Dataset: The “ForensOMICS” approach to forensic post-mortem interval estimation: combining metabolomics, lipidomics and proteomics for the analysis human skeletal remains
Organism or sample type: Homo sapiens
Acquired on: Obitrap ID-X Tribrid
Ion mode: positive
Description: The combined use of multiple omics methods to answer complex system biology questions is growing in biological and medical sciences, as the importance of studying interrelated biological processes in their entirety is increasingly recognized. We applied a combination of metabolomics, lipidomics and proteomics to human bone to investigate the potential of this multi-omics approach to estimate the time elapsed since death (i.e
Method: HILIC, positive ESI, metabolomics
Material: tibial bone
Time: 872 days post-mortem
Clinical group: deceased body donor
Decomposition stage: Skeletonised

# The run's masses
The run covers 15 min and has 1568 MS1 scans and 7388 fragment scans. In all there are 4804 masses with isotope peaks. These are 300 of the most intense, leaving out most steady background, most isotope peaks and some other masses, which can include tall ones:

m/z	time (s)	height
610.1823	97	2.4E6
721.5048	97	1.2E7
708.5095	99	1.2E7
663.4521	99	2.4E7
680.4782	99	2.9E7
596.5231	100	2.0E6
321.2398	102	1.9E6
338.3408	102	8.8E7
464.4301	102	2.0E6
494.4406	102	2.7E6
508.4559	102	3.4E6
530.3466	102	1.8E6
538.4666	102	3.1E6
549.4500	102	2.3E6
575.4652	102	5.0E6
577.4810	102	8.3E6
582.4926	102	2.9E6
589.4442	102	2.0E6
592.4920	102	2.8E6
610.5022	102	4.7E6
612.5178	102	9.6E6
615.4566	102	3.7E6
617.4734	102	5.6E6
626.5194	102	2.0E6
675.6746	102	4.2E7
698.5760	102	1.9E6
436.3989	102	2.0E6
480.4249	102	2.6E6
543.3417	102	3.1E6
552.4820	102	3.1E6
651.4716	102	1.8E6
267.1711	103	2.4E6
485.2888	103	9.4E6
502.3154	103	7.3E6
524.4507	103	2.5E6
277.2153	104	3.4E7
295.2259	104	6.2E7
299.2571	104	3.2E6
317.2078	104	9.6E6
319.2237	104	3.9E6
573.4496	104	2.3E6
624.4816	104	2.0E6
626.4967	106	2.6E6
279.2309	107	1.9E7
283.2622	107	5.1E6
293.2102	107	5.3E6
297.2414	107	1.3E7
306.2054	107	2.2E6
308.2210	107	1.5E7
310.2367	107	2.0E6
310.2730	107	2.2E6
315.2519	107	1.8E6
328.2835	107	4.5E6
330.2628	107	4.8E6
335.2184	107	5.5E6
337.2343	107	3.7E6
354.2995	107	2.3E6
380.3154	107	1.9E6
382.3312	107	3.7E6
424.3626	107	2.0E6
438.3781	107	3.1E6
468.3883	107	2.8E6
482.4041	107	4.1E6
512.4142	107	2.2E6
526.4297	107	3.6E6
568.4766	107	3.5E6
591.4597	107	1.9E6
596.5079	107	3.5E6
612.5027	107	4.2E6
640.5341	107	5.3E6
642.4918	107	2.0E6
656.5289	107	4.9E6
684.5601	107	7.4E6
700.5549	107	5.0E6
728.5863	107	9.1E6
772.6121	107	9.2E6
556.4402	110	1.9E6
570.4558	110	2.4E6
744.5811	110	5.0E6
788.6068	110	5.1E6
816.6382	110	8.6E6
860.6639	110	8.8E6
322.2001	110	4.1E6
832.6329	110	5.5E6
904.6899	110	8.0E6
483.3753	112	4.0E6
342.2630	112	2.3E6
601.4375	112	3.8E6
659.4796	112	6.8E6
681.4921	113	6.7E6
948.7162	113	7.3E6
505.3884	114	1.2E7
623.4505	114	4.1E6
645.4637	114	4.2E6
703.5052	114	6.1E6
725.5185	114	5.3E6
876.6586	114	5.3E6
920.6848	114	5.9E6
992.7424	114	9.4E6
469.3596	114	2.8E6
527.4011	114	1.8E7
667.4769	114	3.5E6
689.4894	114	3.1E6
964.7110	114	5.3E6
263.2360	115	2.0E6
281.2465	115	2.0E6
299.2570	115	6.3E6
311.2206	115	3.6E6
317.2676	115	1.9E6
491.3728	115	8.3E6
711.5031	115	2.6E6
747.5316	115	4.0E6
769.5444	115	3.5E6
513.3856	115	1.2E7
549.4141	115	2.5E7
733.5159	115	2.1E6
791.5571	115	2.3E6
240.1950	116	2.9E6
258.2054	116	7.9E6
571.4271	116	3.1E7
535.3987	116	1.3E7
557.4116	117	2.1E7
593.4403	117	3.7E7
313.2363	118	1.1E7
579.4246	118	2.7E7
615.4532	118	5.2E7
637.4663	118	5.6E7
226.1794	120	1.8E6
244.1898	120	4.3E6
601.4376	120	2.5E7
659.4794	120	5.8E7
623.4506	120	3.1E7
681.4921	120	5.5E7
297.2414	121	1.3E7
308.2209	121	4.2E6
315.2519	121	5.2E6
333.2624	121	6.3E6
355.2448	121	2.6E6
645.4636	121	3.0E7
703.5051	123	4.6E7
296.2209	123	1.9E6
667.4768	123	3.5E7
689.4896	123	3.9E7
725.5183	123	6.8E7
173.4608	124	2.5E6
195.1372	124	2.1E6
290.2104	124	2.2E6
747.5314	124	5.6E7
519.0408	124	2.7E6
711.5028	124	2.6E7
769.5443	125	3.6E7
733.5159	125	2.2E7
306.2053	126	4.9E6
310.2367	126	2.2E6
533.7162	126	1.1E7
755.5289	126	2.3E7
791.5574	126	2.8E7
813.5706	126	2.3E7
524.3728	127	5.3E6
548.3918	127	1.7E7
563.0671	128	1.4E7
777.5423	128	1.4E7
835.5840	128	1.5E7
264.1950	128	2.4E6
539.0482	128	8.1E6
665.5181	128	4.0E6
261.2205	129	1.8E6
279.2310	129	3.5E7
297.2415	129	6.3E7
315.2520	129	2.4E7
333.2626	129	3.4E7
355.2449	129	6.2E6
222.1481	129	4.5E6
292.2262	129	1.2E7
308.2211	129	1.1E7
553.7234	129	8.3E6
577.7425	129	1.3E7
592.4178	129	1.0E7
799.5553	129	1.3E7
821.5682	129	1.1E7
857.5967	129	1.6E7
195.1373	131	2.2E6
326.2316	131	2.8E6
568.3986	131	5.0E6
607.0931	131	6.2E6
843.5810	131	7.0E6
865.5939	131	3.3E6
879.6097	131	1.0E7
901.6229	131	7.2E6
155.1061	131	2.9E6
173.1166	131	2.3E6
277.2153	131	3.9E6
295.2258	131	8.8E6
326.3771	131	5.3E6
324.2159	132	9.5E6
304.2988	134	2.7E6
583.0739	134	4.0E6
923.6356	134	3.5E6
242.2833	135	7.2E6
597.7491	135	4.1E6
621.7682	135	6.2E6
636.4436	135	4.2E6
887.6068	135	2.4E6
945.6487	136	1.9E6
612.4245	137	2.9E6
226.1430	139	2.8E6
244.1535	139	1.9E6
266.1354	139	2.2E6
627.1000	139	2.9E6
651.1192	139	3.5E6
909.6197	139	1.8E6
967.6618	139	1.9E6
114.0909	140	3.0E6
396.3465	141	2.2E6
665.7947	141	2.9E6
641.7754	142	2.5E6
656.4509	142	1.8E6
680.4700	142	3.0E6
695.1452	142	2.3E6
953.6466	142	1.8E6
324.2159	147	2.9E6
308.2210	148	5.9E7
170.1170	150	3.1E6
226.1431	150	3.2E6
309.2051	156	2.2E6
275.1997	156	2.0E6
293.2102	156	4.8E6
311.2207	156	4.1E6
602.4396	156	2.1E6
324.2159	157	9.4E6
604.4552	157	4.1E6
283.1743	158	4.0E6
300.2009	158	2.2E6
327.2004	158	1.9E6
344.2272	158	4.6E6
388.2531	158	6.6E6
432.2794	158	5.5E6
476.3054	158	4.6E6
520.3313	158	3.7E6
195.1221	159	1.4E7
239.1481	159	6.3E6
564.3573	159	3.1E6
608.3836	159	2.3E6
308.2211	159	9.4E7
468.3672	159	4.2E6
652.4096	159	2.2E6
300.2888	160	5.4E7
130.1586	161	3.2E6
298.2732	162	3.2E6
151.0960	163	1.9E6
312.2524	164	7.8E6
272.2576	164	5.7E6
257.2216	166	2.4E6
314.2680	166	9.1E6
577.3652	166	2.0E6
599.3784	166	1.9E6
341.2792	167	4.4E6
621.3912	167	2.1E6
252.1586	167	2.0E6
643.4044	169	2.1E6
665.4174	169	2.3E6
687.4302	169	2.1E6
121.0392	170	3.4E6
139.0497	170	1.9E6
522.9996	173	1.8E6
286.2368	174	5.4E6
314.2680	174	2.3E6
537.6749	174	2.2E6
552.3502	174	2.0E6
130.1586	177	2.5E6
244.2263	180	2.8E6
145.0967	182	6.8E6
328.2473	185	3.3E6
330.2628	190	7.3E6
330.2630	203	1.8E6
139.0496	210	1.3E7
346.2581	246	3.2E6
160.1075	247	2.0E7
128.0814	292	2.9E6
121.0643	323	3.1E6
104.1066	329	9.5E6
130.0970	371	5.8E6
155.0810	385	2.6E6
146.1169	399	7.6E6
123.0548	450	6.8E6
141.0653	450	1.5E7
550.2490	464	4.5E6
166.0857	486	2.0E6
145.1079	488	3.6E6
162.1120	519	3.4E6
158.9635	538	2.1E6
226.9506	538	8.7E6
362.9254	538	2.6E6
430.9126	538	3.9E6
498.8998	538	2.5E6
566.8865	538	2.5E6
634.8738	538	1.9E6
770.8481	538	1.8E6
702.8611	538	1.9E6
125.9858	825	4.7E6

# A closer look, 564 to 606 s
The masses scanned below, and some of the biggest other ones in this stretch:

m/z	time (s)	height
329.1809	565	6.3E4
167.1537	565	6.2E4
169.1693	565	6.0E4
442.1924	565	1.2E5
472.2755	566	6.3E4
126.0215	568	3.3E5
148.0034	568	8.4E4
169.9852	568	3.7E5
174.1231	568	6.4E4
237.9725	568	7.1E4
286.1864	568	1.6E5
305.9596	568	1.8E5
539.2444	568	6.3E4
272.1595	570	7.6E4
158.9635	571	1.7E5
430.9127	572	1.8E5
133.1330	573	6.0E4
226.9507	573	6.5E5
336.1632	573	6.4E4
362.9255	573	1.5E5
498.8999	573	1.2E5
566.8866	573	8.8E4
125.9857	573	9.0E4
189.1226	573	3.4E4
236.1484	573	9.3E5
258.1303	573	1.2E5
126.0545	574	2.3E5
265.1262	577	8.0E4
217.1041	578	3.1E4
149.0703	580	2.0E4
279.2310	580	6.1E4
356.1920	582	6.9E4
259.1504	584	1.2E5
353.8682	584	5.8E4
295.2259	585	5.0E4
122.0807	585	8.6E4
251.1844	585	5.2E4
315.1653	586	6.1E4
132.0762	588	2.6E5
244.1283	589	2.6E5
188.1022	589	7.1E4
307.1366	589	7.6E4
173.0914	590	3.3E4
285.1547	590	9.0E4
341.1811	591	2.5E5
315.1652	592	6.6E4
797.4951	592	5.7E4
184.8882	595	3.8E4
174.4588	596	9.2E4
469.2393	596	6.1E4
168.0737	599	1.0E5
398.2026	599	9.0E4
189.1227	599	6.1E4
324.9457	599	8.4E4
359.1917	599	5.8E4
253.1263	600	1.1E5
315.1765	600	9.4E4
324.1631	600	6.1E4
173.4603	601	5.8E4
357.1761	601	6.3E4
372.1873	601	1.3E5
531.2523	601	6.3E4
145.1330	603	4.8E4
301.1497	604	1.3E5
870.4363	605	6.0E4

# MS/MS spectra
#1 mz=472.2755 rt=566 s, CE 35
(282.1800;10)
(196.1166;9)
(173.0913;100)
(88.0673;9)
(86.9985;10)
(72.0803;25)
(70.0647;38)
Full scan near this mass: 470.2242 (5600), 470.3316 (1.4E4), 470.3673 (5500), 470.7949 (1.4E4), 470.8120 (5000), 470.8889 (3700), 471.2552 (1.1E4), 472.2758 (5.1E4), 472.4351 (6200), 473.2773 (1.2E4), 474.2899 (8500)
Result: Ion C21H38N5O7+, likely [M+H]+ of C21H37N5O7; structure open.
Structure candidates for C21H37N5O7 [M+H]+, most likely first:
CC(C)C(NC(=O)C(N)C(C)O)C(=O)NC(C(=O)N1CCCC1C(=O)NCC(=O)O)C(C)C (0.06)
CC(C)C(N)C(=O)NC(C(=O)NC(C(=O)N1CCCC1C(=O)NCC(=O)O)C(C)C)C(C)O (in silico) (0.05)
CCC(C)C(N)C(=O)NC(CO)C(=O)NC(C(=O)N1CCCC1C(=O)NCC(=O)O)C(C)C (in silico) (0.04)
other (0.85)
Peak formulas, by exact mass:
70.0647: C4H8N+
72.0803: C4H10N+
173.0913: C7H13N2O3+
196.1166: C7H18NO5+
282.1800: C14H24N3O3+

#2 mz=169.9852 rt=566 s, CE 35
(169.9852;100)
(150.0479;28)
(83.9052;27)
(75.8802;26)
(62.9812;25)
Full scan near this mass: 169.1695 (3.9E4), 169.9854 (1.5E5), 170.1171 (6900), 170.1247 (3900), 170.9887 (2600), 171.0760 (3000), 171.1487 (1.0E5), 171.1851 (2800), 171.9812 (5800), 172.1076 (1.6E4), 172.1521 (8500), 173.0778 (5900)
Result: Reads as inorganic or metal-containing ion.

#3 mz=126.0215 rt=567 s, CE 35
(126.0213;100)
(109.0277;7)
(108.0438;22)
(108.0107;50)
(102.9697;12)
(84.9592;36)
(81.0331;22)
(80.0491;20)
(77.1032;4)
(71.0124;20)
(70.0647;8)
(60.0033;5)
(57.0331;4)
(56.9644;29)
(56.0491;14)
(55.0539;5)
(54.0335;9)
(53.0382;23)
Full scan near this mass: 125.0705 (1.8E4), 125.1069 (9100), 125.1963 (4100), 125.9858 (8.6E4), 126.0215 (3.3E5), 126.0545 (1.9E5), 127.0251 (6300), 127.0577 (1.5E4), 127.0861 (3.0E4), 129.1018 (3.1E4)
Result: [M+H]+ of C2H7NO3S, probably Taurine, NCCS(=O)(=O)O.

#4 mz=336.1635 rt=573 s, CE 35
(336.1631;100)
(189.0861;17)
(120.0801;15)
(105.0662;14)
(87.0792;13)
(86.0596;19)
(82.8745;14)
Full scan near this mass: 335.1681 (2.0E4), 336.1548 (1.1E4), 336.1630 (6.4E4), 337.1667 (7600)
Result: Ion C13H23N5NaO4+, likely [M+Na]+ of C13H23N5O4; structure open. This ion alone may not settle the call.
Peak formulas, by exact mass:
86.0596: C4H8NO+
87.0792: C5H11O+
120.0801: C8H10N+
189.0861: C7H13N2O4+
336.1631: C13H23N5NaO4+ (precursor)

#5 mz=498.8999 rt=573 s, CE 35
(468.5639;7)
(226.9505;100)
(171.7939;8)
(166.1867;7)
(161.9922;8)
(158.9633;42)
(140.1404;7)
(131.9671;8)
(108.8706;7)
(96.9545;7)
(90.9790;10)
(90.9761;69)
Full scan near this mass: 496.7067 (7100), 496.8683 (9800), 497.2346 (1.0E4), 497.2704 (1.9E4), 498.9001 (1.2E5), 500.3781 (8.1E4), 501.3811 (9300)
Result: Reads as salt cluster ion.

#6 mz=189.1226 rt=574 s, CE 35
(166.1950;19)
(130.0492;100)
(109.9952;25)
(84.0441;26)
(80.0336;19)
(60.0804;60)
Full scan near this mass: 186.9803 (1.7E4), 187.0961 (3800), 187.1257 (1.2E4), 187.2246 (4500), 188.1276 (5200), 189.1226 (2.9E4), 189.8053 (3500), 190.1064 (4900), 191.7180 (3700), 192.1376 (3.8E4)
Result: Ion formula C8H17N2O3+; adduct and structure open.
Structure candidates for C8H16N2O3 [M+H]+, most likely first:
DIBOA tetrahexose, C[N+](C)(C)C(CCC(N)=O)C(=O)[O-] (0.23)
(3-carboxy-2-formamidopropyl)-trimethylazanium, C[N+](C)(C)CC(CC(=O)[O-])NC=O (0.04)
other (0.73)
Peak formulas, by exact mass:
60.0804: C3H10N+
80.0336: CH6NO3+
84.0441: C4H6NO+
130.0492: C5H8NO3+

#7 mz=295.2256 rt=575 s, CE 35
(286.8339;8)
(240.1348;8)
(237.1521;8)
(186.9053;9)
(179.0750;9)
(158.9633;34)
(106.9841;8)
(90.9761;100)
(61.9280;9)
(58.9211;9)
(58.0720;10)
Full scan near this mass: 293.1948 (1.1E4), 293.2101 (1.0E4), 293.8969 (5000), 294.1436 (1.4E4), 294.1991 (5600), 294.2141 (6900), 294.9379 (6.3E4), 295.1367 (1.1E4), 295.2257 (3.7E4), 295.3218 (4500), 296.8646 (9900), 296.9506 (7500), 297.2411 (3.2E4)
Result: Tentative composition C18H31O3+. A better scan would help confirm this. Much of the strong signal is not assigned to this ion. The spectrum may be mixed.

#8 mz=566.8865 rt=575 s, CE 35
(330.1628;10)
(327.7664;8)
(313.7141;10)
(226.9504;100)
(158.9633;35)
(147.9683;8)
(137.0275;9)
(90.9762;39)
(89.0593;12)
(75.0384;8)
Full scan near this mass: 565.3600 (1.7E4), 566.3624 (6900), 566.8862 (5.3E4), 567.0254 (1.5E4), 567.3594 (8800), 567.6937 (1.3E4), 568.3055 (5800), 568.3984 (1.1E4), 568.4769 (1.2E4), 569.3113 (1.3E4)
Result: Reads as salt cluster ion.

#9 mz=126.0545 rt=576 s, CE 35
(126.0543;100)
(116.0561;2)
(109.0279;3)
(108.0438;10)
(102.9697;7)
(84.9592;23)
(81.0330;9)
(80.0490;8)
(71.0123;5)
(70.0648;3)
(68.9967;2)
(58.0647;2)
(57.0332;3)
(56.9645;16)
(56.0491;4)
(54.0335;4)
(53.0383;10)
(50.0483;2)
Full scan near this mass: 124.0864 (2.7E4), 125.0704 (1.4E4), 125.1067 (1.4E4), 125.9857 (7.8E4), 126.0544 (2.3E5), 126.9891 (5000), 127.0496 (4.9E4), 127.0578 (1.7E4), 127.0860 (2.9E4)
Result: Ion C6H8NO2+, likely [M+H]+ of C6H7NO2; structure open.
Structure candidates for C6H7NO2 [M+H]+, most likely first:
7-methyl-4H-1,4-oxazepin-5-one, CC1=CC(=O)NC=CO1 (0.09)
2-methyl-4H-1,4-oxazepin-5-one, CC1=CNC(=O)C=CO1 (0.06)
Cc1occc(=O)c1N (in silico) (0.04)
2-methyl-1,4-oxazepin-6-ol, CC1=CN=CC(O)=CO1 (0.03)
Cc1c(N)occc1=O (in silico) (0.03)
other (0.75)
Peak formulas, by exact mass:
53.0383: C4H5+
54.0335: C3H4N+
56.0491: C3H6N+
57.0332: C3H5O+
68.9967: C3HO2+
70.0648: C4H8N+
71.0123: C3H3O2+
80.0490: C5H6N+
81.0330: C5H5O+
108.0438: C6H6NO+
109.0279: C6H5O2+
126.0543: C6H8NO2+ (precursor)

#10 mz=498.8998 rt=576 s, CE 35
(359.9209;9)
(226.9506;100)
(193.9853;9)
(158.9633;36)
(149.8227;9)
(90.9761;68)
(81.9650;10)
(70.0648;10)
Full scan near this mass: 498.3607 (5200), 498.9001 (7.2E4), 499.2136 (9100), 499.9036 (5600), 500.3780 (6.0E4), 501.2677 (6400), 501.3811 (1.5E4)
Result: Reads as salt cluster ion.

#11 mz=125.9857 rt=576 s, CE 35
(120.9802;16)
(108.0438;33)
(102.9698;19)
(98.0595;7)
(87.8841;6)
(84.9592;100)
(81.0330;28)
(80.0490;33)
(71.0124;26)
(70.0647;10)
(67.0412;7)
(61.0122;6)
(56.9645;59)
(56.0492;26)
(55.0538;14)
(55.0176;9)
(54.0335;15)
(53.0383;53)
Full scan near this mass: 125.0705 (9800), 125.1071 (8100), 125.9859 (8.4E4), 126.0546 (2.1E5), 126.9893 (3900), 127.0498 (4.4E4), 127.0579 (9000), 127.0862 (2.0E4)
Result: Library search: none. No confident formula. The spectrum may be mixed.

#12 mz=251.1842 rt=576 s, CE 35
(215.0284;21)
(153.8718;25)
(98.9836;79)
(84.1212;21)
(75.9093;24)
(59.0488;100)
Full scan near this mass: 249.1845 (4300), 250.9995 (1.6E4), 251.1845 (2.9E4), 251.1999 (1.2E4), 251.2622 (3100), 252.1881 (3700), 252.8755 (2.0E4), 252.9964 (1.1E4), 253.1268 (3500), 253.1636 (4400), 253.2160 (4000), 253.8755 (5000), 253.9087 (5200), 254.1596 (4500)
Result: Ion formula C12H27O5+; adduct and structure open. A better scan would help confirm this. Much of the strong signal is not assigned to this ion. The spectrum may be mixed.

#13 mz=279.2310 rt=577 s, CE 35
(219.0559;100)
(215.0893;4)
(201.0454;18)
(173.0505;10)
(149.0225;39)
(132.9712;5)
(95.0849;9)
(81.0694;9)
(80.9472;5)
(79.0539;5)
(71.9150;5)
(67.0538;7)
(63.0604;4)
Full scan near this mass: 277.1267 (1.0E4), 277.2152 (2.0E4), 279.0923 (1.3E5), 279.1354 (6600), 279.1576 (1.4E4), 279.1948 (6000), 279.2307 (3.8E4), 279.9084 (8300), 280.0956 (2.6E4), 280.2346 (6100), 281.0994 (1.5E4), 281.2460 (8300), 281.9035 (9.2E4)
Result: Ion formula C18H31O2+; adduct and structure open. This ion alone may not settle the call. Much of the strong signal is not assigned to this ion. The spectrum may be mixed.

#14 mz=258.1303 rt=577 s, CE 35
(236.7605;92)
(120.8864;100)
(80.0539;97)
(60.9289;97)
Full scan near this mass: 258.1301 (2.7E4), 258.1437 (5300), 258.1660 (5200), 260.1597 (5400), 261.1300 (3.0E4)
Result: Tentative composition C10H21NNaO5+. A better scan would help confirm this. Much of the strong signal is not assigned to this ion.

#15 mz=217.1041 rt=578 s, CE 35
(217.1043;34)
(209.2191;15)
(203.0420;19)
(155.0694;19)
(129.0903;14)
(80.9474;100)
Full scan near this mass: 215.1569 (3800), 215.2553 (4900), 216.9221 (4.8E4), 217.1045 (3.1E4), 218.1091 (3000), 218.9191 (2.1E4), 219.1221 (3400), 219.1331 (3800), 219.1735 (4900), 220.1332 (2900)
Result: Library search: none. No confident formula. The spectrum may be mixed.

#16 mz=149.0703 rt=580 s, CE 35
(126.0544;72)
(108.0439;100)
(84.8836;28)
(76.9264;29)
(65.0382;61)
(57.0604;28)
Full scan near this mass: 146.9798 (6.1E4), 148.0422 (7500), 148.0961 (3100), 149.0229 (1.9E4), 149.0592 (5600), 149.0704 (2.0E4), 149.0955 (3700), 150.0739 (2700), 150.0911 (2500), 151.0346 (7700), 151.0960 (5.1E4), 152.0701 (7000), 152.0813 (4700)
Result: Ion formula C8H9N2O+; adduct and structure open.
Peak formulas, by exact mass:
65.0382: C5H5+
108.0439: C6H6NO+

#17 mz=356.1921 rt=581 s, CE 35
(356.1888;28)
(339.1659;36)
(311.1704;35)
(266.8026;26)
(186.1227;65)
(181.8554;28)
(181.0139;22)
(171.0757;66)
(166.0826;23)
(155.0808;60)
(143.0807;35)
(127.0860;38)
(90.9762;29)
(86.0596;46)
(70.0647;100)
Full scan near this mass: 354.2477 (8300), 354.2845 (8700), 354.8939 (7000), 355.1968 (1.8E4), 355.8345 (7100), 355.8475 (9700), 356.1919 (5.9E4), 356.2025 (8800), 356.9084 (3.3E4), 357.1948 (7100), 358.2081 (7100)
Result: Ion C15H26N5O5+, likely [M+H]+ of C15H25N5O5; structure open.
Peak formulas, by exact mass:
70.0647: C4H8N+
86.0596: C4H8NO+
127.0860: C6H11N2O+
143.0807: C6H11N2O2+
155.0808: C7H11N2O2+
171.0757: C7H11N2O3+
186.1227: C8H16N3O2+
311.1704: C14H23N4O4+
356.1888: C15H26N5O5+ (precursor)

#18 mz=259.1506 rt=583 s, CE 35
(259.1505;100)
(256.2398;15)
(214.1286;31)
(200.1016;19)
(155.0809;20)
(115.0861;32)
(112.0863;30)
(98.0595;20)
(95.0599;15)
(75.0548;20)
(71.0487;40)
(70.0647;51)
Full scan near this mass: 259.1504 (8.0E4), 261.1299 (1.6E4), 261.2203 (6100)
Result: Ion C9H19N6O3+, likely [M+H]+ of C9H18N6O3; structure open. Class: Carboxylic acids and derivatives.
Structure candidates for C9H18N6O3 [M+H]+, most likely first:
NC(=O)C(CCCN=C(N)N)NC(=O)CNC=O (0.16)
NC(=O)CNC(=O)C(CCCN=C(N)N)NC=O (in silico) (0.14)
NCC(=O)NC(CCCN=C(N)N)C(=O)NC=O (in silico) (0.03)
other (0.67)
Peak formulas, by exact mass:
70.0647: C4H8N+
71.0487: C4H7O+
75.0548: C2H7N2O+
95.0599: C5H7N2+
98.0595: C5H8NO+
112.0863: C5H10N3+
115.0861: C5H11N2O+
155.0809: C7H11N2O2+
200.1016: C8H14N3O3+
214.1286: C8H16N5O2+
259.1505: C9H19N6O3+ (precursor)

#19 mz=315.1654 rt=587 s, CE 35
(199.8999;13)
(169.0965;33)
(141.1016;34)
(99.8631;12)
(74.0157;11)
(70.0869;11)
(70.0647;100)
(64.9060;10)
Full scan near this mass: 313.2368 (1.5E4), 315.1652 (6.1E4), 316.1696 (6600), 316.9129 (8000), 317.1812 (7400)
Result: Ion C13H23N4O5+, likely [M+H]+ of C13H22N4O5; structure open.
Peak formulas, by exact mass:
70.0647: C4H8N+
141.1016: C7H13N2O+
169.0965: C8H13N2O2+

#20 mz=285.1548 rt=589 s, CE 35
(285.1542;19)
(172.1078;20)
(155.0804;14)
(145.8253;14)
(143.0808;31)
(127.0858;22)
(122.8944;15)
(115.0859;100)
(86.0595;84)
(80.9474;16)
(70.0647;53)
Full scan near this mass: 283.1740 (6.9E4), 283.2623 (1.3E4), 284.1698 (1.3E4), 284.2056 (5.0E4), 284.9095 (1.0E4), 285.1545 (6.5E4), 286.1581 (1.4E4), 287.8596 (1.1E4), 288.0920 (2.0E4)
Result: Ion C12H21N4O4+, likely [M+H]+ of C12H20N4O4; structure open.
Structure candidates for C12H20N4O4 [M+H]+, most likely first:
NC(=O)C1CCCN1C(=O)CNC(=O)C1CC(O)CN1 (in silico) (0.21)
other (0.79)
Peak formulas, by exact mass:
70.0647: C4H8N+
86.0595: C4H8NO+
115.0859: C5H11N2O+
127.0858: C6H11N2O+
143.0808: C6H11N2O2+
155.0804: C7H11N2O2+
172.1078: C7H14N3O2+
285.1542: C12H21N4O4+ (precursor)

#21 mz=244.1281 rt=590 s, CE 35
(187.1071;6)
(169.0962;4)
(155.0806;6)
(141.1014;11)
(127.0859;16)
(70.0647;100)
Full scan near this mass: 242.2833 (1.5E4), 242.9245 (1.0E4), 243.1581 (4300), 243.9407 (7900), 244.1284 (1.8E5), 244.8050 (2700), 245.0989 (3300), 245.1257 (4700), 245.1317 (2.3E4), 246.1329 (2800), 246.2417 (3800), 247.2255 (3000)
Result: Ion C10H18N3O4+, likely [M+H]+ of C10H17N3O4; structure open.
Structure candidates for C10H17N3O4 [M+H]+, most likely first:
Gly-Pro-Ala, CC(NC(=O)C1CCCN1C(=O)CN)C(=O)O (0.21)
Pro-Ala-Gly, CC(NC(=O)C1CCCN1)C(=O)NCC(=O)O (0.05)
other (0.74)
Peak formulas, by exact mass:
70.0647: C4H8N+
127.0859: C6H11N2O+
141.1014: C7H13N2O+
155.0806: C7H11N2O2+
169.0962: C8H13N2O2+
187.1071: C8H15N2O3+

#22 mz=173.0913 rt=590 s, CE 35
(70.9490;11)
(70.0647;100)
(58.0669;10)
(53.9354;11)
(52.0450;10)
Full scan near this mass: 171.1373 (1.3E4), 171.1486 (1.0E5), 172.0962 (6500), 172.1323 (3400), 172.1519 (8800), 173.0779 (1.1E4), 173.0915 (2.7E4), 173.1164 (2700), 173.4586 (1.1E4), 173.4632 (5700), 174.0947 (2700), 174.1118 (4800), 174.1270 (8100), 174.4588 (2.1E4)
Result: Ion formula C7H13N2O3+; adduct and structure open. Possibly formed in the source.
Peak formulas, by exact mass:
70.0647: C4H8N+

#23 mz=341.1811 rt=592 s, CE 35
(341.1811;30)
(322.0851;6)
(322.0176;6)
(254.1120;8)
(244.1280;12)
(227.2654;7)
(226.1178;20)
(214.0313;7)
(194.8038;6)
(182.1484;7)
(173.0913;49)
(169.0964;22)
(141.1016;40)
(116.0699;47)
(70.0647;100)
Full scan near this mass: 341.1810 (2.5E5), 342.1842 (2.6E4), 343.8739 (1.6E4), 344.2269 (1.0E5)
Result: Ion C15H25N4O5+, likely [M+H]+ of C15H24N4O5; structure open.
Structure candidates for C15H24N4O5 [M+H]+, most likely first:
CC(NC(=O)C1CCCN1)C(=O)NCC(=O)N1CCCC1C(=O)O (in silico) (0.23)
other (0.77)
Peak formulas, by exact mass:
70.0647: C4H8N+
116.0699: C5H10NO2+
141.1016: C7H13N2O+
169.0964: C8H13N2O2+
173.0913: C7H13N2O3+
226.1178: C10H16N3O3+
244.1280: C10H18N3O4+
254.1120: C11H16N3O4+
341.1811: C15H25N4O5+ (precursor)

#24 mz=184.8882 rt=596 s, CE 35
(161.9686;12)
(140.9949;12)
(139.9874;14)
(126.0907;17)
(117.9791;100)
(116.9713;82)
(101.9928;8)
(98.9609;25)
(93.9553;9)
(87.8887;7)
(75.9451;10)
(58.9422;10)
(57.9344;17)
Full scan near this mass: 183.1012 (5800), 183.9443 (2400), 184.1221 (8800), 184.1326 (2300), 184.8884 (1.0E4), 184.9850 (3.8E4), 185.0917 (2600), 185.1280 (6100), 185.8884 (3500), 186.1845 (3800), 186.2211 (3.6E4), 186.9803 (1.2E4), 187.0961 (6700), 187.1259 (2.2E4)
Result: Reads as inorganic or metal-containing ion. The spectrum may be mixed.

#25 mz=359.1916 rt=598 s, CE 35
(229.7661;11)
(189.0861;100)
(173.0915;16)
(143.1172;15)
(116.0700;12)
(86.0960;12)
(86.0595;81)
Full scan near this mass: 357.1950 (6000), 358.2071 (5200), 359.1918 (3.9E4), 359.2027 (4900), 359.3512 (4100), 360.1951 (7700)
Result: Ion C15H27N4O6+, likely [M+H]+ of C15H26N4O6; structure open. Class: Carboxylic acids and derivatives.
Structure candidates for C15H26N4O6 [M+H]+, most likely first:
CC(C)CC(NC(=O)CN)C(=O)N1CC(O)CC1C(=O)NCC(=O)O (in silico) (0.10)
CCC(C)C(NC(=O)CN)C(=O)N1CC(O)CC1C(=O)NCC(=O)O (in silico) (0.04)
other (0.86)
Peak formulas, by exact mass:
86.0595: C4H8NO+
86.0960: C5H12N+
116.0700: C5H10NO2+
143.1172: C7H15N2O+
173.0915: C7H13N2O3+
189.0861: C7H13N2O4+

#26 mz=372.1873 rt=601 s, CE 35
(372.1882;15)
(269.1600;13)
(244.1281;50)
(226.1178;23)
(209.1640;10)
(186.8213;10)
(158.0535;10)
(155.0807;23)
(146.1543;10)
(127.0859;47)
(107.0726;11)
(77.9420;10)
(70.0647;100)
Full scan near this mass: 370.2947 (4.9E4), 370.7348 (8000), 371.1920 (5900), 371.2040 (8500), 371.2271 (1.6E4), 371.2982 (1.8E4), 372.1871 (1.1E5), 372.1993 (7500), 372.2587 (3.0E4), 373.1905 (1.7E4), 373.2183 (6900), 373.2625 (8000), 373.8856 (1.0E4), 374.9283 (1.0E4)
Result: Ion C15H26N5O6+, likely [M+H]+ of C15H25N5O6; structure open.
Structure candidates for C15H25N5O6 [M+H]+, most likely first:
CC(N)C(=O)NCC(=O)N1CCCC1C(=O)NC(C)C(=O)NCC(=O)O (in silico) (0.21)
other (0.79)
Peak formulas, by exact mass:
70.0647: C4H8N+
107.0726: C7H9N+•
127.0859: C6H11N2O+
155.0807: C7H11N2O2+
209.1640: C12H21N2O+
226.1178: C10H16N3O3+
244.1281: C10H18N3O4+
269.1600: C12H21N4O3+
372.1882: C15H26N5O6+ (precursor)

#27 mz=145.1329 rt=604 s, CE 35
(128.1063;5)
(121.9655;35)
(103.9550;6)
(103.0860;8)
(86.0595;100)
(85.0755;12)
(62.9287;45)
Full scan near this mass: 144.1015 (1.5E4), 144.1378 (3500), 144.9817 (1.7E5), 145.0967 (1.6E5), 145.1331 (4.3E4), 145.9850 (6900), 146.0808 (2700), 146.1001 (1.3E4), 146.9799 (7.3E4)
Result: Ion C7H17N2O+, likely [M+H]+ of C7H16N2O; structure open.
Peak formulas, by exact mass:
85.0755: C4H9N2+
86.0595: C4H8NO+
103.0860: C4H11N2O+
128.1063: C7H14NO+

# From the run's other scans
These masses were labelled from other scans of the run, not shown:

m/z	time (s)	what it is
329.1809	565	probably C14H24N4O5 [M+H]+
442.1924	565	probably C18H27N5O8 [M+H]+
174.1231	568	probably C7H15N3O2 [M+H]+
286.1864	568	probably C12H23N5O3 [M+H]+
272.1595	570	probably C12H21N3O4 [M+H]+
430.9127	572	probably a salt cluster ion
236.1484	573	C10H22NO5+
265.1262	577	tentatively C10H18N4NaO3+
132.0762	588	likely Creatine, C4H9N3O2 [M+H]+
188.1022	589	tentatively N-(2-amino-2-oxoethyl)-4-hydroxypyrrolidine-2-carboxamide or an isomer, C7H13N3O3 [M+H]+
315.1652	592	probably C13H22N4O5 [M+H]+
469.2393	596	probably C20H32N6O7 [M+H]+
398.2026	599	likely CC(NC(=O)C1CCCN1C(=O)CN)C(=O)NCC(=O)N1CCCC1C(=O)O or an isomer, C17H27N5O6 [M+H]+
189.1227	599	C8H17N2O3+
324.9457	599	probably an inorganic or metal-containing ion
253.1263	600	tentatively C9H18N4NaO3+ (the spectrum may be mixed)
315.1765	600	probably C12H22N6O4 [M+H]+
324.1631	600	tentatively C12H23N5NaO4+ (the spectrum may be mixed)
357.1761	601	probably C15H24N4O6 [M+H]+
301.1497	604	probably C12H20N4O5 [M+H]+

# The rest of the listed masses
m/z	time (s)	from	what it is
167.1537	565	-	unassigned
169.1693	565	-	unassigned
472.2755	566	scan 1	probably C21H37N5O7 [M+H]+
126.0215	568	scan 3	likely Taurine, C2H7NO3S [M+H]+
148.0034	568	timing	probably [M+Na]+ of the molecule that gives 126.0215 (likely Taurine)
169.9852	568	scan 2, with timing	probably [M+2Na-H]+ of the molecule that gives 126.0215 (likely Taurine)
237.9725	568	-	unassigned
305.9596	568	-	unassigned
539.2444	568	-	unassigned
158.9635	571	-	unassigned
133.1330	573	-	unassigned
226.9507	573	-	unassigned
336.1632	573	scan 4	probably C13H23N5O4 [M+Na]+
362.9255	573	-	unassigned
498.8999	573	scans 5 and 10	probably a salt cluster ion
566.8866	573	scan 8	probably a salt cluster ion
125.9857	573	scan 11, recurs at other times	unassigned (perhaps background, or a peak's tail)
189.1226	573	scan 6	C8H17N2O3+
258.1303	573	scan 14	tentatively C10H21NNaO5+ (the spectrum may be mixed)
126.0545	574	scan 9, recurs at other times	probably C6H7NO2 [M+H]+ (perhaps background, or a peak's tail)
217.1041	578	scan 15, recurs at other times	unassigned (perhaps background, or a peak's tail)
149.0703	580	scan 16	C8H9N2O+
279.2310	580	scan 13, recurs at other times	probably C18H31O2+ (the spectrum may be mixed) (perhaps background, or a peak's tail)
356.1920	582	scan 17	probably C15H25N5O5 [M+H]+
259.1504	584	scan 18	probably C9H18N6O3 [M+H]+
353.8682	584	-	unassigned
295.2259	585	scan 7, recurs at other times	tentatively C18H31O3+ (the spectrum may be mixed) (perhaps background, or a peak's tail)
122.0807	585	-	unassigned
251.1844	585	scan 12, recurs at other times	probably C12H27O5+ (the spectrum may be mixed) (perhaps background, or a peak's tail)
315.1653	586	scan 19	probably C13H22N4O5 [M+H]+
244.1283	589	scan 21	probably C10H17N3O4 [M+H]+
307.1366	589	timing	probably [M+Na]+ of the molecule that gives 285.1547 (C12H20N4O4)
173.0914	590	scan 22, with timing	C7H13N2O3+, probably an in-source fragment of the molecule that gives 341.1811 (C15H24N4O5)
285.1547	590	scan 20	probably C12H20N4O4 [M+H]+
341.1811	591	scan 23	probably C15H24N4O5 [M+H]+
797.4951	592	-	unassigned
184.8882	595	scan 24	probably an inorganic or metal-containing ion
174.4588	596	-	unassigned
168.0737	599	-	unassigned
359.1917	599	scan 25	probably C15H26N4O6 [M+H]+
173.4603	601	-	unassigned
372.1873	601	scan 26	probably C15H25N5O6 [M+H]+
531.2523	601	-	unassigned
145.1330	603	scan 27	probably C7H16N2O [M+H]+
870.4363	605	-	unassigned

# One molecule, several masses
- At 568 s, 3 masses probably come from one molecule, likely Taurine (C2H7NO3S): 126.0215 [M+H]+, 148.0034 [M+Na]+ and 169.9852 [M+2Na-H]+.
- At 590 s, 2 masses probably come from one molecule, C12H20N4O4: 285.1547 [M+H]+ and 307.1366 [M+Na]+.
- At 591 s, 2 masses probably come from one molecule, C15H24N4O5: 341.1811 [M+H]+ and 173.0914 fragment.